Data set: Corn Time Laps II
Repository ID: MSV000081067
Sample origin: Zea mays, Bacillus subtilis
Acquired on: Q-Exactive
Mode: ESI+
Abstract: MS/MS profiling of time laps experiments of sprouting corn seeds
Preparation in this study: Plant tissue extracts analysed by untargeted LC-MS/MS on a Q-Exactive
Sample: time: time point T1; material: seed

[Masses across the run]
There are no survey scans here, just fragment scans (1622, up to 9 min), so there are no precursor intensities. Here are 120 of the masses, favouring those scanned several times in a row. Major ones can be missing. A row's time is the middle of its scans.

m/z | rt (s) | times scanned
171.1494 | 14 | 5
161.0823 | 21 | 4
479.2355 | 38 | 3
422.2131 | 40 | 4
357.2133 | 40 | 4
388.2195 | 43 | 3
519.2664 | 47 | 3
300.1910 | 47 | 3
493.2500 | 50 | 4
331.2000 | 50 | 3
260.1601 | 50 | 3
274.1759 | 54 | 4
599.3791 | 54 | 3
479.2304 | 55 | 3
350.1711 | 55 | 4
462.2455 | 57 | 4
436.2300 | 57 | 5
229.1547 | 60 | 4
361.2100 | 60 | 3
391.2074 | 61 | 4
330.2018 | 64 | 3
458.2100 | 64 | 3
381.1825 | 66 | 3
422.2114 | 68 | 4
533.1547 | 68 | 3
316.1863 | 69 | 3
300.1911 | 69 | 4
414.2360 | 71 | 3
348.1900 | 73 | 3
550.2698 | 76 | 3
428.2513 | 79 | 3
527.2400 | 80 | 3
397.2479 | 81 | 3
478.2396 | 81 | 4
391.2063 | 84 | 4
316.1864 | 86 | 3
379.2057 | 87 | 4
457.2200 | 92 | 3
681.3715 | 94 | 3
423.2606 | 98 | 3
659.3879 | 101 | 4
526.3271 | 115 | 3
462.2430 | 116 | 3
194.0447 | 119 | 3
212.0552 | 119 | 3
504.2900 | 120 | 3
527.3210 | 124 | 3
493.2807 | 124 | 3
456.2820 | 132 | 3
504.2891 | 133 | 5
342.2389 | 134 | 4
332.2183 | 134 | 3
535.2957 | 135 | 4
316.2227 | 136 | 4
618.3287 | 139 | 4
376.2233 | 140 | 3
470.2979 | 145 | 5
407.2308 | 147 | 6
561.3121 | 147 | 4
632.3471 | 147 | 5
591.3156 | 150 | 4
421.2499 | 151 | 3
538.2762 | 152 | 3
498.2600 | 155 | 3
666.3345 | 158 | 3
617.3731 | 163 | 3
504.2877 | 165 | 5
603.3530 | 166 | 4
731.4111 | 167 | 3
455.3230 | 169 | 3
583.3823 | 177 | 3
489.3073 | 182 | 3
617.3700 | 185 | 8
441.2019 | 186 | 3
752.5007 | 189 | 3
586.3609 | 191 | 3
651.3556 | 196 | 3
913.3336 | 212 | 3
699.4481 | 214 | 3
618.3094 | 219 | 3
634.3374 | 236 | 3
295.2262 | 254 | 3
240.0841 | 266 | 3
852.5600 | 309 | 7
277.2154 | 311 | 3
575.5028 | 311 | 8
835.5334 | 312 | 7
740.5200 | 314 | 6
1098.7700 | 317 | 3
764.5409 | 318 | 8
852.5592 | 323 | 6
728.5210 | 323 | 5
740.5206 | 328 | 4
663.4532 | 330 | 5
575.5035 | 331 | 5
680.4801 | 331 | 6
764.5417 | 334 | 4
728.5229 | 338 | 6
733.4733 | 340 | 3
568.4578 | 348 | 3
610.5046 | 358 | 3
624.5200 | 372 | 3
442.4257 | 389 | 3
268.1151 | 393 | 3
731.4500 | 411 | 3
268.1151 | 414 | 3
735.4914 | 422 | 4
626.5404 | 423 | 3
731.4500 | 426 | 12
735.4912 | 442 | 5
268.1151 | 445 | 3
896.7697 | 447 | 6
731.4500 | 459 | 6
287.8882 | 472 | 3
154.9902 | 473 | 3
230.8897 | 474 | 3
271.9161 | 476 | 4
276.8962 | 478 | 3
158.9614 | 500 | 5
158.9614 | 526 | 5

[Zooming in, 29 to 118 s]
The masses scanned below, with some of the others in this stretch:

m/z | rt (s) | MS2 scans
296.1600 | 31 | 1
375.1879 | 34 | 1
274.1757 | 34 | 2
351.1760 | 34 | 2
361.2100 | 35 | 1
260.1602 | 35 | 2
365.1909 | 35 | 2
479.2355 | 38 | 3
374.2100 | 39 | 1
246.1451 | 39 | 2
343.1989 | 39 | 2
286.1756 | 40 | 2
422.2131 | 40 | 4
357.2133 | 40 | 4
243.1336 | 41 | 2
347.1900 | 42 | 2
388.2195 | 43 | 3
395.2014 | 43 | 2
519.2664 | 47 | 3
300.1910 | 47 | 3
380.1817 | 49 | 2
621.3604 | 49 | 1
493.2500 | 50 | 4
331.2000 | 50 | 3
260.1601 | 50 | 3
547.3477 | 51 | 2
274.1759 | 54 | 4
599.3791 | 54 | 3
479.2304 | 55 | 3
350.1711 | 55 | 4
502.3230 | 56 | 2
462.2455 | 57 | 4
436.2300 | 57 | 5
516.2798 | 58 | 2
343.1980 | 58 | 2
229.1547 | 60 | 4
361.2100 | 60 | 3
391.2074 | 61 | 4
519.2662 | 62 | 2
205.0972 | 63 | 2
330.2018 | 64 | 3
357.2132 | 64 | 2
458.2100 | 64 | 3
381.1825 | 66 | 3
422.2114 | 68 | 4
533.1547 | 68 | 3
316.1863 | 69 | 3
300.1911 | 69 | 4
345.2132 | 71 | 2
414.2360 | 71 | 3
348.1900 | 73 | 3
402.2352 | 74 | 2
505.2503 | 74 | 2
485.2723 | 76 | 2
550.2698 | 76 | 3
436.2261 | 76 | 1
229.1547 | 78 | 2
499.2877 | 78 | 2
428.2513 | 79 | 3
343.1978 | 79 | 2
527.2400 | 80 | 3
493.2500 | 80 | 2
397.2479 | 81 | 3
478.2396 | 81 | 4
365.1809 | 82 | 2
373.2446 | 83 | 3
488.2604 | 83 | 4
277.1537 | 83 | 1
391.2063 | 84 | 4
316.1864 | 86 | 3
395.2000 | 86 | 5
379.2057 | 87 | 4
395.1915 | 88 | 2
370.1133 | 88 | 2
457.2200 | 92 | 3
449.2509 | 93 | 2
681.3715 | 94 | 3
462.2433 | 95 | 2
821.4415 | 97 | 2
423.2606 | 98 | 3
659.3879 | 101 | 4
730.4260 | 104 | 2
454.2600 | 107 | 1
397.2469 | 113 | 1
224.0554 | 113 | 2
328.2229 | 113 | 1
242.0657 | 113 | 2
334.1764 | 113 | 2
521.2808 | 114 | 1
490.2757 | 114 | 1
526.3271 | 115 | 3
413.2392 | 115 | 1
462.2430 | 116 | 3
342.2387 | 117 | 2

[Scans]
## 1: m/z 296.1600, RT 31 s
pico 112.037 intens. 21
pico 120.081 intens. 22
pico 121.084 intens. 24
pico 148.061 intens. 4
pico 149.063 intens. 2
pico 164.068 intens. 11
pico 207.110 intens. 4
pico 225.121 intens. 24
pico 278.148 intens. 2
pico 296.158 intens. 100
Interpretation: Likely formula C12H23N3O4 ([M+Na]+, ion C12H23N3NaO4+). Estimated probability 0.85.
Assigned peaks:
  296.158 precursor
  278.148 C12H21N3NaO3+ (loss of H2O)
  225.121 C9H18N2NaO3+ (loss of C3H5NO)
  207.110 C9H16N2NaO2+ (loss of C3H7NO2)
  164.068 C7H11NNaO2+ (loss of C5H12N2O2)
  148.061 C5H10NO4+ (loss of C7H13N2Na)
  120.081 C8H10N+
  112.037 C3H7NNaO2+ (loss of C9H16N2O2)

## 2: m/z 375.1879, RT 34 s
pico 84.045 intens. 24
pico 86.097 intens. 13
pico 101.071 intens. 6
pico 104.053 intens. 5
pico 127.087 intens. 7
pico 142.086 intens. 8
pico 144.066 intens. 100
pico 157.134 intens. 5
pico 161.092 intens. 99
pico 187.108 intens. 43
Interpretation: Likely formula C15H26N4O7 ([M+H]+, ion C15H27N4O7+). A better scan would help confirm this. Estimated probability 0.89.
Assigned peaks:
  187.108 C8H15N2O3+ (loss of C7H12N2O4)
  161.092 C6H13N2O3+
  157.134 C8H17N2O+
  144.066 C6H10NO3+
  142.086 C7H12NO2+
  127.087 C6H11N2O+
  101.071 C4H9N2O+
  86.097 C5H12N+
  84.045 C4H6NO+

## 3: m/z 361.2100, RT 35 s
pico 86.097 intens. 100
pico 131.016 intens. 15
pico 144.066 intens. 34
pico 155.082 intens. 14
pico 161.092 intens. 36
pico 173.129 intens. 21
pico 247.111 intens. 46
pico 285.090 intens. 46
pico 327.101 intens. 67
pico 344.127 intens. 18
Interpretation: Likely formula C15H28N4O6 ([M+H]+, ion C15H29N4O6+). A better scan would help confirm this. Estimated probability 0.76.
Assigned peaks:
  173.129 C8H17N2O2+ (loss of C7H12N2O4)
  161.092 C6H13N2O3+
  155.082 C7H11N2O2+
  144.066 C6H10NO3+
  86.097 C5H12N+
Ranked candidates for C15H28N4O6 [M+H]+:
  Gln-Leu-Thr, CC(C)CC(NC(=O)C(N)CCC(N)=O)C(=O)NC(C(=O)O)C(C)O (0.08)
  Gln-Ile-Thr, CCC(C)C(NC(=O)C(N)CCC(N)=O)C(=O)NC(C(=O)O)C(C)O (0.06)
  not listed (0.86)

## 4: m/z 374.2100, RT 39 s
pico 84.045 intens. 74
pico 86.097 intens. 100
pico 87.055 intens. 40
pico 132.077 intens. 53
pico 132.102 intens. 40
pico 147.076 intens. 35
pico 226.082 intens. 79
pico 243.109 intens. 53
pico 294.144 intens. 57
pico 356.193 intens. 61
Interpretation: By mass alone: 87.055 C3H7N2O+, 86.097 C5H12N+, 84.045 C4H6NO+. Often a marker: 84.045 (glutamate or glutamine fragment); isomers are possible.

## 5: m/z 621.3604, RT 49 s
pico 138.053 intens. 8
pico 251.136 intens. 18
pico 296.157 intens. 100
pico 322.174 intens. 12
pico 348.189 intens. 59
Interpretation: Likely formula C14H25N3O4 ([2M+Na]+, ion C28H50N6NaO8+). This ion alone may not settle the call. Estimated probability 0.76.
Assigned peaks:
  138.053 C5H9NNaO2+

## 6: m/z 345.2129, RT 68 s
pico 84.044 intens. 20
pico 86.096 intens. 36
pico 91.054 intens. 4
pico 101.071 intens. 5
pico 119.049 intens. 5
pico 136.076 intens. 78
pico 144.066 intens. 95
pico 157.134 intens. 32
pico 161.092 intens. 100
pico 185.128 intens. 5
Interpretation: Likely formula C15H28N4O5 ([M+H]+, ion C15H29N4O5+). A better scan would help confirm this. Estimated probability 0.77.
Assigned peaks:
  185.128 C9H17N2O2+ (loss of C6H12N2O3)
  161.092 C6H13N2O3+ (loss of C9H16N2O2)
  157.134 C8H17N2O+ (loss of C7H12N2O4)
  144.066 C6H10NO3+
  136.076 C8H10NO+
  119.049 C8H7O+
  101.071 C4H9N2O+
  91.054 C7H7+
  86.096 C5H12N+
  84.044 C4H6NO+

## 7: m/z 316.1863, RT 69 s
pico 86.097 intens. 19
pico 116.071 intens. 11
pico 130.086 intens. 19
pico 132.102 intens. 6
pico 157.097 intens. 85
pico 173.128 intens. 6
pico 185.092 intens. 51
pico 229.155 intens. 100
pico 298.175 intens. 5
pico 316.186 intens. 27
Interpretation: Likely formula C14H25N3O5 ([M+H]+, ion C14H26N3O5+). Estimated probability 1.00.
Assigned peaks:
  316.186 precursor
  298.175 C14H24N3O4+ (loss of H2O)
  229.155 C11H21N2O3+ (loss of C3H5NO2)
  185.092 C8H13N2O3+ (loss of C6H13NO2)
  173.128 C8H17N2O2+ (loss of C6H9NO3)
  157.097 C7H13N2O2+ (loss of C7H13NO3)
  132.102 C6H14NO2+ (loss of C8H12N2O3)
  130.086 C6H12NO2+ (loss of C8H14N2O3)
  116.071 C5H10NO2+
  86.097 C5H12N+

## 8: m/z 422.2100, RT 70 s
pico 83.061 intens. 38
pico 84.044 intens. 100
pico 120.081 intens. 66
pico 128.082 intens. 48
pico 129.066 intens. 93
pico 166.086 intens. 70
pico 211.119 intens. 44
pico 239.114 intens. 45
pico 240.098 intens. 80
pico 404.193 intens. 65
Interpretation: Likely formula C17H31N3O9 ([M+H]+, ion C17H32N3O9+). A better scan would help confirm this. Estimated probability 0.71.
Assigned peaks:
  240.098 C12H16O5+•
  239.114 C9H19O7+ (loss of C8H13N3O2)
  211.119 C11H17NO3+•
  166.086 C9H12NO2+
  129.066 C5H9N2O2+
  128.082 C5H10N3O+
  120.081 C8H10N+
  84.044 C4H6NO+
  83.061 C4H7N2+

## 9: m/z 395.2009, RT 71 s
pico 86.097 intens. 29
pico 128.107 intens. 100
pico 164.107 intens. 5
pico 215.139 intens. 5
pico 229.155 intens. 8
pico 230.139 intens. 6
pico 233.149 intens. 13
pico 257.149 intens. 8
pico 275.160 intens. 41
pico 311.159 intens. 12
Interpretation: Mass differences fit C6H10O5 to 233.149. By mass alone: 86.097 C5H12N+. Often a marker: 86.097 (leucine or isoleucine immonium); isomers are possible. Candidate ion formulas, none certain: C16H31N2O9+ 0.32.

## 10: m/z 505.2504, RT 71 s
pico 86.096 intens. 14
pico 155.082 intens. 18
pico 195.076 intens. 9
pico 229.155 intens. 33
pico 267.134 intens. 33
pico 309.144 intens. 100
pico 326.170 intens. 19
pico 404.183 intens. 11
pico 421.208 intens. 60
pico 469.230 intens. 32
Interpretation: Tentative composition C21H37N4O10+. Estimated probability 0.77.
Assigned peaks:
  469.230 C21H33N4O8+ (loss of 2 H2O)
  404.183 C20H26N3O6+
  326.170 C15H24N3O5+ (loss of C6H13NO5)
  309.144 C15H21N2O5+ (loss of C6H16N2O5)
  267.134 C13H19N2O4+
  229.155 C11H21N2O3+
  195.076 C9H11N2O3+
  155.082 C7H11N2O2+
  86.096 C5H12N+

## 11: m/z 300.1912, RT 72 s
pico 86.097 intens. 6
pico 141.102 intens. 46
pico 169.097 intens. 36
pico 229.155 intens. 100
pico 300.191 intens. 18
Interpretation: Tentatively Ala-Pro-Ile, CCC(C)C(NC(=O)C1CCCN1C(=O)C(C)N)C(=O)O or a related isomer (C14H25N3O4, [M+H]+). Estimated probability 0.52.
Assigned peaks:
  300.191 precursor
  229.155 C11H21N2O3+ (loss of C3H5NO)
  169.097 C8H13N2O2+ (loss of C6H13NO2)
  141.102 C7H13N2O+ (loss of C7H13NO3)
  86.097 C5H12N+
Ranked candidates for C14H25N3O4 [M+H]+:
  Ala-Pro-Ile, CCC(C)C(NC(=O)C1CCCN1C(=O)C(C)N)C(=O)O (0.39)
  Ala-Pro-Leu, CC(C)CC(NC(=O)C1CCCN1C(=O)C(C)N)C(=O)O (0.18)
  not listed (0.43)

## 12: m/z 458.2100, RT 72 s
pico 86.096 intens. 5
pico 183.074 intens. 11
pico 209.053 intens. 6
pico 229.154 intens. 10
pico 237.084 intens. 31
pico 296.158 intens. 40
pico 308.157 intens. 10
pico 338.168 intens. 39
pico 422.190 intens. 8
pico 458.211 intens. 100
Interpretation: Tentative composition C18H33N3NaO9+. Estimated probability 0.63.
Assigned peaks:
  458.211 precursor
  338.168 C14H25N3NaO5+ (loss of C4H8O4)
  308.157 C13H23N3NaO4+ (loss of C5H10O5)
  296.158 C12H23N3NaO4+ (loss of C6H10O5)
  237.084 C9H14N2NaO4+
  229.154 C11H21N2O3+
  209.053 C7H10N2NaO4+
  183.074 C6H12N2NaO3+
  86.096 C5H12N+

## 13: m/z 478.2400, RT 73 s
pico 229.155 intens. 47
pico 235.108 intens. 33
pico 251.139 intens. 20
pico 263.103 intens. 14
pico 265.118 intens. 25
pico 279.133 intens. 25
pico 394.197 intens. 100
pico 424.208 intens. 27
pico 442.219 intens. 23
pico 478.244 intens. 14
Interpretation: Tentative composition C20H36N3O10+. Estimated probability 0.64.
Assigned peaks:
  478.244 precursor
  442.219 C20H32N3O8+ (loss of 2 H2O)
  424.208 C20H30N3O7+ (loss of 3 H2O)
  394.197 C19H28N3O6+
  251.139 C13H19N2O3+
  235.108 C12H15N2O3+
  229.155 C11H21N2O3+
Ranked candidates for C20H35N3O10 [M+H]+:
  CC(C)CC(NC(=O)C1CCCN1C(=O)C(CO)NCC(=O)C(O)C(O)C(O)CO)C(=O)O (in silico) (0.06)
  CCC(C)C(NC(=O)C1CCCN1C(=O)C(CO)NCC(=O)C(O)C(O)C(O)CO)C(=O)O (in silico) (0.04)
  not listed (0.90)

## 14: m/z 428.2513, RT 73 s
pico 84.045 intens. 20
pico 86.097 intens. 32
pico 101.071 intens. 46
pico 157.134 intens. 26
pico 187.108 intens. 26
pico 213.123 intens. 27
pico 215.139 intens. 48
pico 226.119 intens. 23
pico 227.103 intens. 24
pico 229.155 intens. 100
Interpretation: Tentative composition C19H34N5O6+. A better scan would help confirm this. Estimated probability 0.76.
Assigned peaks:
  229.155 C11H21N2O3+ (loss of C8H13N3O3)
  227.103 C10H15N2O4+
  226.119 C10H16N3O3+
  215.139 C10H19N2O3+
  213.123 C10H17N2O3+
  187.108 C8H15N2O3+
  157.134 C8H17N2O+
  101.071 C4H9N2O+
  86.097 C5H12N+
  84.045 C4H6NO+

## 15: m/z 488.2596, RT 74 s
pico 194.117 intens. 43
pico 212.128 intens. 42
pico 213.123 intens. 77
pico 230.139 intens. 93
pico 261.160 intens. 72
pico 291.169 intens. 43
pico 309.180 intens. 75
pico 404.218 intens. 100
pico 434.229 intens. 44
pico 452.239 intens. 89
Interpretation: Likely formula C22H37N3O9 ([M+H]+, ion C22H38N3O9+). Estimated probability 0.85.
Assigned peaks:
  452.239 C22H34N3O7+ (loss of 2 H2O)
  434.229 C22H32N3O6+ (loss of 3 H2O)
  404.218 C21H30N3O5+
  309.180 C16H25N2O4+ (loss of C6H13NO5)
  291.169 C16H23N2O3+ (loss of C6H15NO6)
  261.160 C15H21N2O2+
  230.139 C11H20NO4+
  213.123 C10H17N2O3+
  212.128 C11H18NO3+
  194.117 C11H16NO2+
Ranked candidates for C22H37N3O9 [M+H]+:
  CC(C)CC(NCC(=O)C(O)C(O)C(O)CO)C(=O)N1CCCC1C(=O)N1CCCC1C(=O)O (in silico) (0.09)
  CCC(C)C(NCC(=O)C(O)C(O)C(O)CO)C(=O)N1CCCC1C(=O)N1CCCC1C(=O)O (in silico) (0.05)
  not listed (0.86)

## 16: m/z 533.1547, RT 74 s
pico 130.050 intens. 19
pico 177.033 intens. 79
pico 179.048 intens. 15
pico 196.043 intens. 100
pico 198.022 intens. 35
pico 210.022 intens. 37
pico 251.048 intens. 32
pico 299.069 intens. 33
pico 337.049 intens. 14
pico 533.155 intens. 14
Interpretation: Likely formula C20H28N4O11S ([M+H]+, ion C20H29N4O11S+). Estimated probability 0.81.
Assigned peaks:
  533.155 precursor
  299.069 C12H15N2O5S+
  210.022 C9H8NO3S+
  198.022 C8H8NO3S+
  196.043 C9H10NO2S+
  130.050 C5H8NO3+

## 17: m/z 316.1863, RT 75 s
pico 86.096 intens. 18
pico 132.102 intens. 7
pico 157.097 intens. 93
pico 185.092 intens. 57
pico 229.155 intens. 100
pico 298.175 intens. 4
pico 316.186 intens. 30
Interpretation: Likely formula C14H25N3O5 ([M+H]+, ion C14H26N3O5+). Estimated probability 1.00.
Assigned peaks:
  316.186 precursor
  298.175 C14H24N3O4+ (loss of H2O)
  229.155 C11H21N2O3+ (loss of C3H5NO2)
  185.092 C8H13N2O3+ (loss of C6H13NO2)
  157.097 C7H13N2O2+ (loss of C7H13NO3)
  132.102 C6H14NO2+ (loss of C8H12N2O3)
  86.096 C5H12N+

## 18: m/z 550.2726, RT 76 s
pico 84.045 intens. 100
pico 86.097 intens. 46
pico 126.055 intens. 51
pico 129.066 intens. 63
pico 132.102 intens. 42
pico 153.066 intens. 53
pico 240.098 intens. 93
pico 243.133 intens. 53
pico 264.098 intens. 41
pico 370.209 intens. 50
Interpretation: Likely formula C22H39N5O11 ([M+H]+, ion C22H40N5O11+). Estimated probability 0.78.
Assigned peaks:
  370.209 C16H28N5O5+ (loss of C6H12O6)
  264.098 C12H14N3O4+
  243.133 C11H19N2O4+
  240.098 C10H14N3O4+
  153.066 C7H9N2O2+
  132.102 C6H14NO2+
  129.066 C5H9N2O2+
  126.055 C6H8NO2+
  86.097 C5H12N+
  84.045 C4H6NO+

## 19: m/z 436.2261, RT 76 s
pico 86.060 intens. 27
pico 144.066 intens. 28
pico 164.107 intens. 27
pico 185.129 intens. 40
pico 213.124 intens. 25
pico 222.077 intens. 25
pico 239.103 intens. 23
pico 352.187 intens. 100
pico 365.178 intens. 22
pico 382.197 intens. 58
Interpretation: By mass alone: 144.066 C6H10NO3+, 86.060 C4H8NO+.

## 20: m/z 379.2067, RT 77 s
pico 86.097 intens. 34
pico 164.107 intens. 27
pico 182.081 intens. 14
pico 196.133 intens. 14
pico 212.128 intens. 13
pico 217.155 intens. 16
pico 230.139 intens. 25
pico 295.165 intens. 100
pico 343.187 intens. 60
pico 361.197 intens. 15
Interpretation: Tentative composition C16H31N2O8+. Estimated probability 0.70.
Assigned peaks:
  361.197 C16H29N2O7+ (loss of H2O)
  343.187 C16H27N2O6+ (loss of 2 H2O)
  295.165 C15H23N2O4+
  230.139 C11H20NO4+ (loss of C5H11NO4)
  217.155 C10H21N2O3+ (loss of C6H10O5)
  212.128 C11H18NO3+ (loss of C5H13NO5)
  196.133 C11H18NO2+ (loss of C5H13NO6)
  182.081 C9H12NO3+
  164.107 C10H14NO+
  86.097 C5H12N+

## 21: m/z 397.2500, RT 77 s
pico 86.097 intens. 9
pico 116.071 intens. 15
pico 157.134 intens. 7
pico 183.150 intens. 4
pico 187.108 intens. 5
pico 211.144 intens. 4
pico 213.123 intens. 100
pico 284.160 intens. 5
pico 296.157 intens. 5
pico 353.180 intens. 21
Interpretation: By mass alone: 116.071 C5H10NO2+, 86.097 C5H12N+. Candidate ion formulas, none certain: C24H33N2O3+ 0.14.

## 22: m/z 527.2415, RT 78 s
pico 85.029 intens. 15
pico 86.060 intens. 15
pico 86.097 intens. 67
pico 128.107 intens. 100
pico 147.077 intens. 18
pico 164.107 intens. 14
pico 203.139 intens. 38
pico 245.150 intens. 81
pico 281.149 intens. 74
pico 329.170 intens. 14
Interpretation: By mass alone: 86.097 C5H12N+, 86.060 C4H8NO+, 85.029 C4H5O2+. Often a marker: 86.097 (leucine or isoleucine immonium); isomers are possible.

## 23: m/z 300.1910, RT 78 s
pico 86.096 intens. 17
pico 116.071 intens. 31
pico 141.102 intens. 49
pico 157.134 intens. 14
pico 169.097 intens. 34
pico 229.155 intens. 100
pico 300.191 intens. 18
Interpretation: Tentatively Ala-Pro-Ile, CCC(C)C(NC(=O)C1CCCN1C(=O)C(C)N)C(=O)O or a related isomer (C14H25N3O4, [M+H]+). Estimated probability 0.52.
Assigned peaks:
  300.191 precursor
  229.155 C11H21N2O3+ (loss of C3H5NO)
  169.097 C8H13N2O2+ (loss of C6H13NO2)
  157.134 C8H17N2O+ (loss of C6H9NO3)
  141.102 C7H13N2O+ (loss of C7H13NO3)
  116.071 C5H10NO2+ (loss of C9H16N2O2)
  86.096 C5H12N+
Ranked candidates for C14H25N3O4 [M+H]+:
  Ala-Pro-Ile, CCC(C)C(NC(=O)C1CCCN1C(=O)C(C)N)C(=O)O (0.29)
  Ala-Ile-Pro, CCC(C)C(NC(=O)C(C)N)C(=O)N1CCCC1C(=O)O (0.09)
  Ala-Pro-Leu, CC(C)CC(NC(=O)C1CCCN1C(=O)C(C)N)C(=O)O (0.06)
  Ala-Leu-Pro, CC(C)CC(NC(=O)C(C)N)C(=O)N1CCCC1C(=O)O (0.04)
  not listed (0.52)

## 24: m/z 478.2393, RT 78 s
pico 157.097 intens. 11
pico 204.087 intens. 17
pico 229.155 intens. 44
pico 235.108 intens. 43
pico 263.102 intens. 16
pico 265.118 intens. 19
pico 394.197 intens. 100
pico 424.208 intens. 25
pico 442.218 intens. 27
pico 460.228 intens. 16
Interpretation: Tentative composition C20H36N3O10+. Estimated probability 0.64.
Assigned peaks:
  460.228 C20H34N3O9+ (loss of H2O)
  442.218 C20H32N3O8+ (loss of 2 H2O)
  424.208 C20H30N3O7+ (loss of 3 H2O)
  394.197 C19H28N3O6+
  235.108 C12H15N2O3+
  229.155 C11H21N2O3+
  204.087 C8H14NO5+
  157.097 C7H13N2O2+
Ranked candidates for C20H35N3O10 [M+H]+:
  CC(C)CC(NC(=O)C1CCCN1C(=O)C(CO)NCC(=O)C(O)C(O)C(O)CO)C(=O)O (in silico) (0.06)
  CCC(C)C(NC(=O)C1CCCN1C(=O)C(CO)NCC(=O)C(O)C(O)C(O)CO)C(=O)O (in silico) (0.04)
  not listed (0.90)

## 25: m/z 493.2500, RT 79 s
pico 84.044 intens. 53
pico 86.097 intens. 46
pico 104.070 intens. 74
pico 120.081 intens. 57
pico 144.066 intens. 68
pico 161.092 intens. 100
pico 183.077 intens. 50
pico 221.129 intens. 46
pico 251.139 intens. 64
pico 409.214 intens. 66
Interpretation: Tentative composition C20H37N4O10+. A better scan would help confirm this. Estimated probability 0.70.
Assigned peaks:
  251.139 C13H19N2O3+
  221.129 C12H17N2O2+
  183.077 C8H11N2O3+
  161.092 C6H13N2O3+
  144.066 C6H10NO3+
  120.081 C8H10N+
  104.070 C4H10NO2+
  86.097 C5H12N+
  84.044 C4H6NO+

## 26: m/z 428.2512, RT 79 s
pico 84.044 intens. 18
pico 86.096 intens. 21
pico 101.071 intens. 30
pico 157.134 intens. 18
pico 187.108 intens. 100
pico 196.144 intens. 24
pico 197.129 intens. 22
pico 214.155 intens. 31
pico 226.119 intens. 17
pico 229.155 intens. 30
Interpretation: Likely formula C19H33N5O6 ([M+H]+, ion C19H34N5O6+). Estimated probability 0.71.
Assigned peaks:
  229.155 C11H21N2O3+ (loss of C8H13N3O3)
  226.119 C10H16N3O3+
  214.155 C10H20N3O2+
  197.129 C10H17N2O2+
  196.144 C10H18N3O+
  187.108 C8H15N2O3+
  157.134 C8H17N2O+
  101.071 C4H9N2O+
  86.096 C5H12N+
  84.044 C4H6NO+

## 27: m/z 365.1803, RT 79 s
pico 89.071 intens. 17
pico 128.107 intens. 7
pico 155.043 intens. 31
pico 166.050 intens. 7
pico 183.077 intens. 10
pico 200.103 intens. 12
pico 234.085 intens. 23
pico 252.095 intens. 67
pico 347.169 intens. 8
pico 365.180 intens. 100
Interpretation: Likely formula C15H26N4O5 ([M+Na]+, ion C15H26N4NaO5+). Estimated probability 0.84.
Assigned peaks:
  365.180 precursor
  347.169 C15H24N4NaO4+ (loss of H2O)
  252.095 C9H15N3NaO4+ (loss of C6H11NO)
  234.085 C9H13N3NaO3+ (loss of C6H13NO2)
  200.103 C8H14N3O3+ (loss of C7H12NNaO2)
  183.077 C8H11N2O3+ (loss of C7H15N2NaO2)
  166.050 C8H8NO3+ (loss of C7H18N3NaO2)
  155.043 C4H8N2NaO3+
  128.107 C7H14NO+
  89.071 C3H9N2O+

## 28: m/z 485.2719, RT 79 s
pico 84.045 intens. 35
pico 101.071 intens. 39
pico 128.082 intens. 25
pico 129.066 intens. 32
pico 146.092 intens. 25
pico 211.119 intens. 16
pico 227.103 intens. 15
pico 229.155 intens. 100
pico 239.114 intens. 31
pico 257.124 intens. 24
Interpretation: Likely formula C21H36N6O7 ([M+H]+, ion C21H37N6O7+). Estimated probability 0.90.
Assigned peaks:
  257.124 C10H17N4O4+
  229.155 C11H21N2O3+
  211.119 C9H15N4O2+
  146.092 C5H12N3O2+
  129.066 C5H9N2O2+
  128.082 C5H10N3O+
  101.071 C4H9N2O+
  84.045 C4H6NO+
Ranked candidates for C21H36N6O7 [M+H]+:
  CCC(C)C(NC(=O)C1CCCN1C(=O)C(CCC(N)=O)NC(=O)C(N)CCC(N)=O)C(=O)O (in silico) (0.11)
  CC(C)CC(NC(=O)C1CCCN1C(=O)C(CCC(N)=O)NC(=O)C(N)CCC(N)=O)C(=O)O (in silico) (0.06)
  not listed (0.83)

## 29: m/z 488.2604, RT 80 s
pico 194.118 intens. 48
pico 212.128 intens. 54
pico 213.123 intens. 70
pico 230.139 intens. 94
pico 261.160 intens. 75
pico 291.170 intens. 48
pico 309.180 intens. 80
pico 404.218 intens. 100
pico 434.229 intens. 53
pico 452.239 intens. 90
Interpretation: Likely formula C22H37N3O9 ([M+H]+, ion C22H38N3O9+). Estimated probability 0.83.
Assigned peaks:
  452.239 C22H34N3O7+ (loss of 2 H2O)
  434.229 C22H32N3O6+ (loss of 3 H2O)
  404.218 C21H30N3O5+
  309.180 C16H25N2O4+ (loss of C6H13NO5)
  291.170 C16H23N2O3+ (loss of C6H15NO6)
  261.160 C15H21N2O2+
  230.139 C11H20NO4+
  213.123 C10H17N2O3+
  212.128 C11H18NO3+
  194.118 C11H16NO2+
Ranked candidates for C22H37N3O9 [M+H]+:
  CC(C)CC(NCC(=O)C(O)C(O)C(O)CO)C(=O)N1CCCC1C(=O)N1CCCC1C(=O)O (in silico) (0.09)
  CCC(C)C(NCC(=O)C(O)C(O)C(O)CO)C(=O)N1CCCC1C(=O)N1CCCC1C(=O)O (in silico) (0.05)
  not listed (0.86)

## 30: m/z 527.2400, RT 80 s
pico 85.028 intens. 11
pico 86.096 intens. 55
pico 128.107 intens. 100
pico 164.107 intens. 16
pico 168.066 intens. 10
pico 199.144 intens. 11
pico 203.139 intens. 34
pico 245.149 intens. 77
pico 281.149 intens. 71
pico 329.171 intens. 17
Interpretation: By mass alone: 86.096 C5H12N+, 85.028 C4H5O2+. Often a marker: 86.096 (leucine or isoleucine immonium); isomers are possible.

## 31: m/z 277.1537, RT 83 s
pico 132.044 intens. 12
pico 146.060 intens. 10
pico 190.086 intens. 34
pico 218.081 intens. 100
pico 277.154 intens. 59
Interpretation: Likely formula C15H21N2O3 ([M]+, ion C15H21N2O3+). Estimated probability 0.70.
Assigned peaks:
  277.154 precursor
  218.081 C12H12NO3+ (loss of C3H9N)
  190.086 C11H12NO2+ (loss of C4H9NO)
  146.060 C9H8NO+ (loss of C6H13NO2)
  132.044 C8H6NO+ (loss of C7H15NO2)
Ranked candidates for C15H21N2O3 [M]+:
  C[N+](C)(C)CCOC(=O)CC1C(=O)Nc2ccccc21 (in silico) (0.13)
  not listed (0.87)

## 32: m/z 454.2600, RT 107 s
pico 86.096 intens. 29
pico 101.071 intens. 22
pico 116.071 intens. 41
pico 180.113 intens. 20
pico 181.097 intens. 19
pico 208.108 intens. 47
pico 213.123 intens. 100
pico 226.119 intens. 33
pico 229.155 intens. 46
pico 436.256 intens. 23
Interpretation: By mass alone: 116.071 C5H10NO2+, 101.071 C4H9N2O+, 86.096 C5H12N+. Often a marker: 86.096 (leucine or isoleucine immonium); isomers are possible.

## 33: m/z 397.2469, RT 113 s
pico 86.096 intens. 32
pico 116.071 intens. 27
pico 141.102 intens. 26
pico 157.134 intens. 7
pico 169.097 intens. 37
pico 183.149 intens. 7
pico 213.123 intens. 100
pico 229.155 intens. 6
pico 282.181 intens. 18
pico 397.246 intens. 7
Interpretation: Tentative composition C19H33N4O5+. A better scan would help confirm this. Estimated probability 0.55.
Assigned peaks:
  397.246 precursor
  282.181 C14H24N3O3+ (loss of C5H9NO2)
  229.155 C11H21N2O3+ (loss of C8H12N2O2)
  213.123 C10H17N2O3+ (loss of C9H16N2O2)
  183.149 C10H19N2O+
  169.097 C8H13N2O2+
  157.134 C8H17N2O+
  141.102 C7H13N2O+
  116.071 C5H10NO2+
  86.096 C5H12N+

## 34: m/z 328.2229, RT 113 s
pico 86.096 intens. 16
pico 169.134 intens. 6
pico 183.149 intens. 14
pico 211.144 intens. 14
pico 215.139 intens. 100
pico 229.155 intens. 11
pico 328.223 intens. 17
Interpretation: Likely formula C16H29N3O4 ([M+H]+, ion C16H30N3O4+). Estimated probability 0.98.
Assigned peaks:
  328.223 precursor
  229.155 C11H21N2O3+ (loss of C5H9NO)
  215.139 C10H19N2O3+ (loss of C6H11NO)
  211.144 C11H19N2O2+ (loss of C5H11NO2)
  183.149 C10H19N2O+ (loss of C6H11NO3)
  169.134 C9H17N2O+ (loss of C7H13NO3)
  86.096 C5H12N+
Ranked candidates for C16H29N3O4 [M+H]+:
  Ile-Pro-Val, CCC(C)C(N)C(=O)N1CCCC1C(=O)NC(C(=O)O)C(C)C (0.28)
  Leu-Pro-Val, CC(C)CC(N)C(=O)N1CCCC1C(=O)NC(C(=O)O)C(C)C (0.14)
  Diprotin B, CC(C)CC(NC(=O)C1CCCN1C(=O)C(N)C(C)C)C(=O)O (0.08)
  CCC(C)C(NC(=O)C1CCCN1C(=O)C(N)C(C)C)C(=O)O (0.06)
  not listed (0.44)

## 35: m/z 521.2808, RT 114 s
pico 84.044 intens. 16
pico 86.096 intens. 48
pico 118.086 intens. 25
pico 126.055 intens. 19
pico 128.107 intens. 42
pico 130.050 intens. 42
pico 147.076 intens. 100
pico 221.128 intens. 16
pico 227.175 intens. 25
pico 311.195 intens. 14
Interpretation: Tentative composition C22H41N4O10+. The call may need more than this one scan. Estimated probability 0.51.
Assigned peaks:
  311.195 C16H27N2O4+
  227.175 C12H23N2O2+
  221.128 C12H17N2O2+
  147.076 C5H11N2O3+
  130.050 C5H8NO3+
  128.107 C7H14NO+
  126.055 C6H8NO2+
  118.086 C5H12NO2+
  86.096 C5H12N+
  84.044 C4H6NO+

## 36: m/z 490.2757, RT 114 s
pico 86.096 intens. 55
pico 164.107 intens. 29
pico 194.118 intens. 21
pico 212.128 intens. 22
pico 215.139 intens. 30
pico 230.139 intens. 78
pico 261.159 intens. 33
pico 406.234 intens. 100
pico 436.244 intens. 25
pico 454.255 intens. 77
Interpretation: Likely formula C22H39N3O9 ([M+H]+, ion C22H40N3O9+). Estimated probability 0.79.
Assigned peaks:
  454.255 C22H36N3O7+ (loss of 2 H2O)
  436.244 C22H34N3O6+ (loss of 3 H2O)
  406.234 C21H32N3O5+
  261.159 C15H21N2O2+
  230.139 C11H20NO4+
  215.139 C10H19N2O3+
  212.128 C11H18NO3+
  194.118 C11H16NO2+
  164.107 C10H14NO+
  86.096 C5H12N+

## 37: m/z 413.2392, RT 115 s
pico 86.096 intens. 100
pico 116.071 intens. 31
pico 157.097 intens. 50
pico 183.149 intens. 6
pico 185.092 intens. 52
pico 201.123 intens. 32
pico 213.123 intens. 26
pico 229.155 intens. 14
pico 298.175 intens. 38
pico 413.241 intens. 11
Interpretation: Likely formula C19H32N4O6 ([M+H]+, ion C19H33N4O6+). Estimated probability 1.00.
Assigned peaks:
  413.241 precursor
  298.175 C14H24N3O4+ (loss of C5H9NO2)
  229.155 C11H21N2O3+ (loss of C8H12N2O3)
  213.123 C10H17N2O3+
  201.123 C9H17N2O3+
  185.092 C8H13N2O3+
  183.149 C10H19N2O+
  157.097 C7H13N2O2+
  116.071 C5H10NO2+
  86.096 C5H12N+
Ranked candidates for C19H32N4O6 [M+H]+:
  CCC(C)C(NC(=O)C1CCCN1C(=O)C(N)CO)C(=O)N1CCCC1C(=O)O (in silico) (0.05)
  CC(C)CC(NC(=O)C1CCCN1C(=O)C(N)CO)C(=O)N1CCCC1C(=O)O (in silico) (0.04)
  CC(C)CC(NC(=O)C(CO)NC(=O)C1CCCN1)C(=O)N1CCCC1C(=O)O (in silico) (0.03)
  not listed (0.88)

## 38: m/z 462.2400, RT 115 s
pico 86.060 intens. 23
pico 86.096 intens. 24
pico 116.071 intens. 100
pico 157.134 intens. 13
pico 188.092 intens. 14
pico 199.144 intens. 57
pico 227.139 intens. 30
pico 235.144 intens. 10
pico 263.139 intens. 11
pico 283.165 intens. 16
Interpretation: By mass alone: 116.071 C5H10NO2+, 86.096 C5H12N+, 86.060 C4H8NO+. Often a marker: 86.096 (leucine or isoleucine immonium); isomers are possible.

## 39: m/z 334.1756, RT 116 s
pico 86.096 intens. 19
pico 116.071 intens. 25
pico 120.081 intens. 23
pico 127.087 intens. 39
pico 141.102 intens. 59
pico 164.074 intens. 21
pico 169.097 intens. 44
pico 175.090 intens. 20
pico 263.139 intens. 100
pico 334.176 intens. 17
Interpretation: Likely Ala-Pro-Phe, CC(N)C(=O)N1CCCC1C(=O)NC(Cc1ccccc1)C(=O)O or a close isomer (C17H23N3O4, [M+H]+). Estimated probability 0.71.
Assigned peaks:
  334.176 precursor
  263.139 C14H19N2O3+ (loss of C3H5NO)
  169.097 C8H13N2O2+ (loss of C9H11NO2)
  141.102 C7H13N2O+ (loss of C10H11NO3)
  127.087 C6H11N2O+
  120.081 C8H10N+
  116.071 C5H10NO2+
  86.096 C5H12N+

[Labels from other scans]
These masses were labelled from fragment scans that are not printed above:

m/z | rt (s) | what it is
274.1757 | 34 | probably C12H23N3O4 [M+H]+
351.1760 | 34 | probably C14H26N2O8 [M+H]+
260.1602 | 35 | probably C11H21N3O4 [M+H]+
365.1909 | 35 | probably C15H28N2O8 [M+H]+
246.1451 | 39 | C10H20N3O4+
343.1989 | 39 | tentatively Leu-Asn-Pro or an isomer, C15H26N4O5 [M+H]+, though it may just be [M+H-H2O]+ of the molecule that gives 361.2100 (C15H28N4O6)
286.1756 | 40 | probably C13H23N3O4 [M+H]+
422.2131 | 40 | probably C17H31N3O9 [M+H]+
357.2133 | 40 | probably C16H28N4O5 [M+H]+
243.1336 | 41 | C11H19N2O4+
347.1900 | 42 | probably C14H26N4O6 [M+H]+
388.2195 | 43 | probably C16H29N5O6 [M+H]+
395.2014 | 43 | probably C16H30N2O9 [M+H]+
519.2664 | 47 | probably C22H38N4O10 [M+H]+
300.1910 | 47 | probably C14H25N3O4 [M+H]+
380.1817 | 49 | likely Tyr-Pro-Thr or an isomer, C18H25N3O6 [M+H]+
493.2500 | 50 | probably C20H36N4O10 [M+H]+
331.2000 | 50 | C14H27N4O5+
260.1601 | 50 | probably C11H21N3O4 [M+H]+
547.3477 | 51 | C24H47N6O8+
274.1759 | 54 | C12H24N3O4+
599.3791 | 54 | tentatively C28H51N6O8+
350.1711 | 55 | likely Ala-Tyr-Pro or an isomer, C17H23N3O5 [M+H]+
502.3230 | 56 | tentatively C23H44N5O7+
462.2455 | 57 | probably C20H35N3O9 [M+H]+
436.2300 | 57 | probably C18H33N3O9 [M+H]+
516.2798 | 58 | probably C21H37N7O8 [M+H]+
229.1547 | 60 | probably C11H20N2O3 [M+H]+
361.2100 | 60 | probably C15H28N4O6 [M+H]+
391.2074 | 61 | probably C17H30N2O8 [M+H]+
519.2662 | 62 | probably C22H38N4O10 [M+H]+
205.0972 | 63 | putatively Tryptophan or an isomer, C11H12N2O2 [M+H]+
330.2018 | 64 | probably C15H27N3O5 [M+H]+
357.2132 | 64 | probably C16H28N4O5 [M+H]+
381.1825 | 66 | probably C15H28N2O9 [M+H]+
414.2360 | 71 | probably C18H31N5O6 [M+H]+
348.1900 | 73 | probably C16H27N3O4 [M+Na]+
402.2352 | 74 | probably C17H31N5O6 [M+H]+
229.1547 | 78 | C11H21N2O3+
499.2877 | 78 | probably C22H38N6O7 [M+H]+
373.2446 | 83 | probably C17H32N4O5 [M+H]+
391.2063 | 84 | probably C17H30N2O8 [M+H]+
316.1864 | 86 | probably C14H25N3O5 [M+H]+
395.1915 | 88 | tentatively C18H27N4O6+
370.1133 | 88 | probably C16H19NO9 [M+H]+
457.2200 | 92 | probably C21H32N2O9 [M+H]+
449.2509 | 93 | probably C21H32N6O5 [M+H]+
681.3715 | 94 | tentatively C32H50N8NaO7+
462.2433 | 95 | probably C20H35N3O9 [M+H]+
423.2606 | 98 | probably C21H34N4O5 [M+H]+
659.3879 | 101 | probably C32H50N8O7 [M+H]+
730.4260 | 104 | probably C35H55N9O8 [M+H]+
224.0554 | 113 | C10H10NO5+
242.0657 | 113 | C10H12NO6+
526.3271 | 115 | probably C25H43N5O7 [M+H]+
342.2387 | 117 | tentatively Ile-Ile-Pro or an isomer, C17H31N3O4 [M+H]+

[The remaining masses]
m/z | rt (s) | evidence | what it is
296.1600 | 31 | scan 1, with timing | probably [M+Na]+ of the molecule that gives 274.1757 (C12H23N3O4)
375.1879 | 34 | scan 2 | probably C15H26N4O7 [M+H]+
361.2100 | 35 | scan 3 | probably C15H28N4O6 [M+H]+
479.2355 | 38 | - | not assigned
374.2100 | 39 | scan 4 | not assigned
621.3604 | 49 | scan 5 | probably C14H25N3O4 [2M+Na]+
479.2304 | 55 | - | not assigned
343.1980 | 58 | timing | probably [M+H-H2O]+ of the molecule that gives 361.2100 (C15H28N4O6)
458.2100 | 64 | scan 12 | tentatively C18H33N3NaO9+
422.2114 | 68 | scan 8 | probably C17H31N3O9 [M+H]+
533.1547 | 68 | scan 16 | probably C20H28N4O11S [M+H]+
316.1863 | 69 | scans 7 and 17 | probably C14H25N3O5 [M+H]+
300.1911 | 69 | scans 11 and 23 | tentatively Ala-Pro-Ile or an isomer, C14H25N3O4 [M+H]+
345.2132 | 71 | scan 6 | probably C15H28N4O5 [M+H]+
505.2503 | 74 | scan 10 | tentatively C21H37N4O10+
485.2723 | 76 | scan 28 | probably C21H36N6O7 [M+H]+
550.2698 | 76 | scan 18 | probably C22H39N5O11 [M+H]+
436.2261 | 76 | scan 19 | not assigned
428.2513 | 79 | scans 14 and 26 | probably C19H33N5O6 [M+H]+
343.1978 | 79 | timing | probably [M+H]+ of the molecule that gives 365.1809 (C15H26N4O5)
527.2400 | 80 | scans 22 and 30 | not assigned
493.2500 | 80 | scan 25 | tentatively C20H37N4O10+
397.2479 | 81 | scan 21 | not assigned
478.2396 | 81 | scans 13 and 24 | tentatively C20H36N3O10+
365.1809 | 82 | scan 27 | probably C15H26N4O5 [M+Na]+
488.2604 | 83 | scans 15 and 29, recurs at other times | probably C22H37N3O9 [M+H]+ (perhaps background, or a peak's tail)
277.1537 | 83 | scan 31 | probably C15H21N2O3 [M]+
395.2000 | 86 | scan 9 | not assigned
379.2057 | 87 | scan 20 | tentatively C16H31N2O8+
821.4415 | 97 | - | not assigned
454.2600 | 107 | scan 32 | not assigned
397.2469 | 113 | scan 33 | tentatively C19H33N4O5+
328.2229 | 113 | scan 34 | probably C16H29N3O4 [M+H]+
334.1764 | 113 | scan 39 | likely Ala-Pro-Phe or an isomer, C17H23N3O4 [M+H]+
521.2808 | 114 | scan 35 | tentatively C22H41N4O10+
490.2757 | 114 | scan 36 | probably C22H39N3O9 [M+H]+
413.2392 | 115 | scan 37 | probably C19H32N4O6 [M+H]+
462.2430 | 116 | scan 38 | not assigned

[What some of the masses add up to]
- At 34 s, 2 masses probably come from one molecule, C12H23N3O4: 274.1757 [M+H]+ and 296.1600 [M+Na]+.
- At 60 s, 2 masses probably come from one molecule, C15H28N4O6: 361.2100 [M+H]+ and 343.1980 [M+H-H2O]+.
- At 82 s, 2 masses probably come from one molecule, C15H26N4O5: 365.1809 [M+Na]+ and 343.1978 [M+H]+.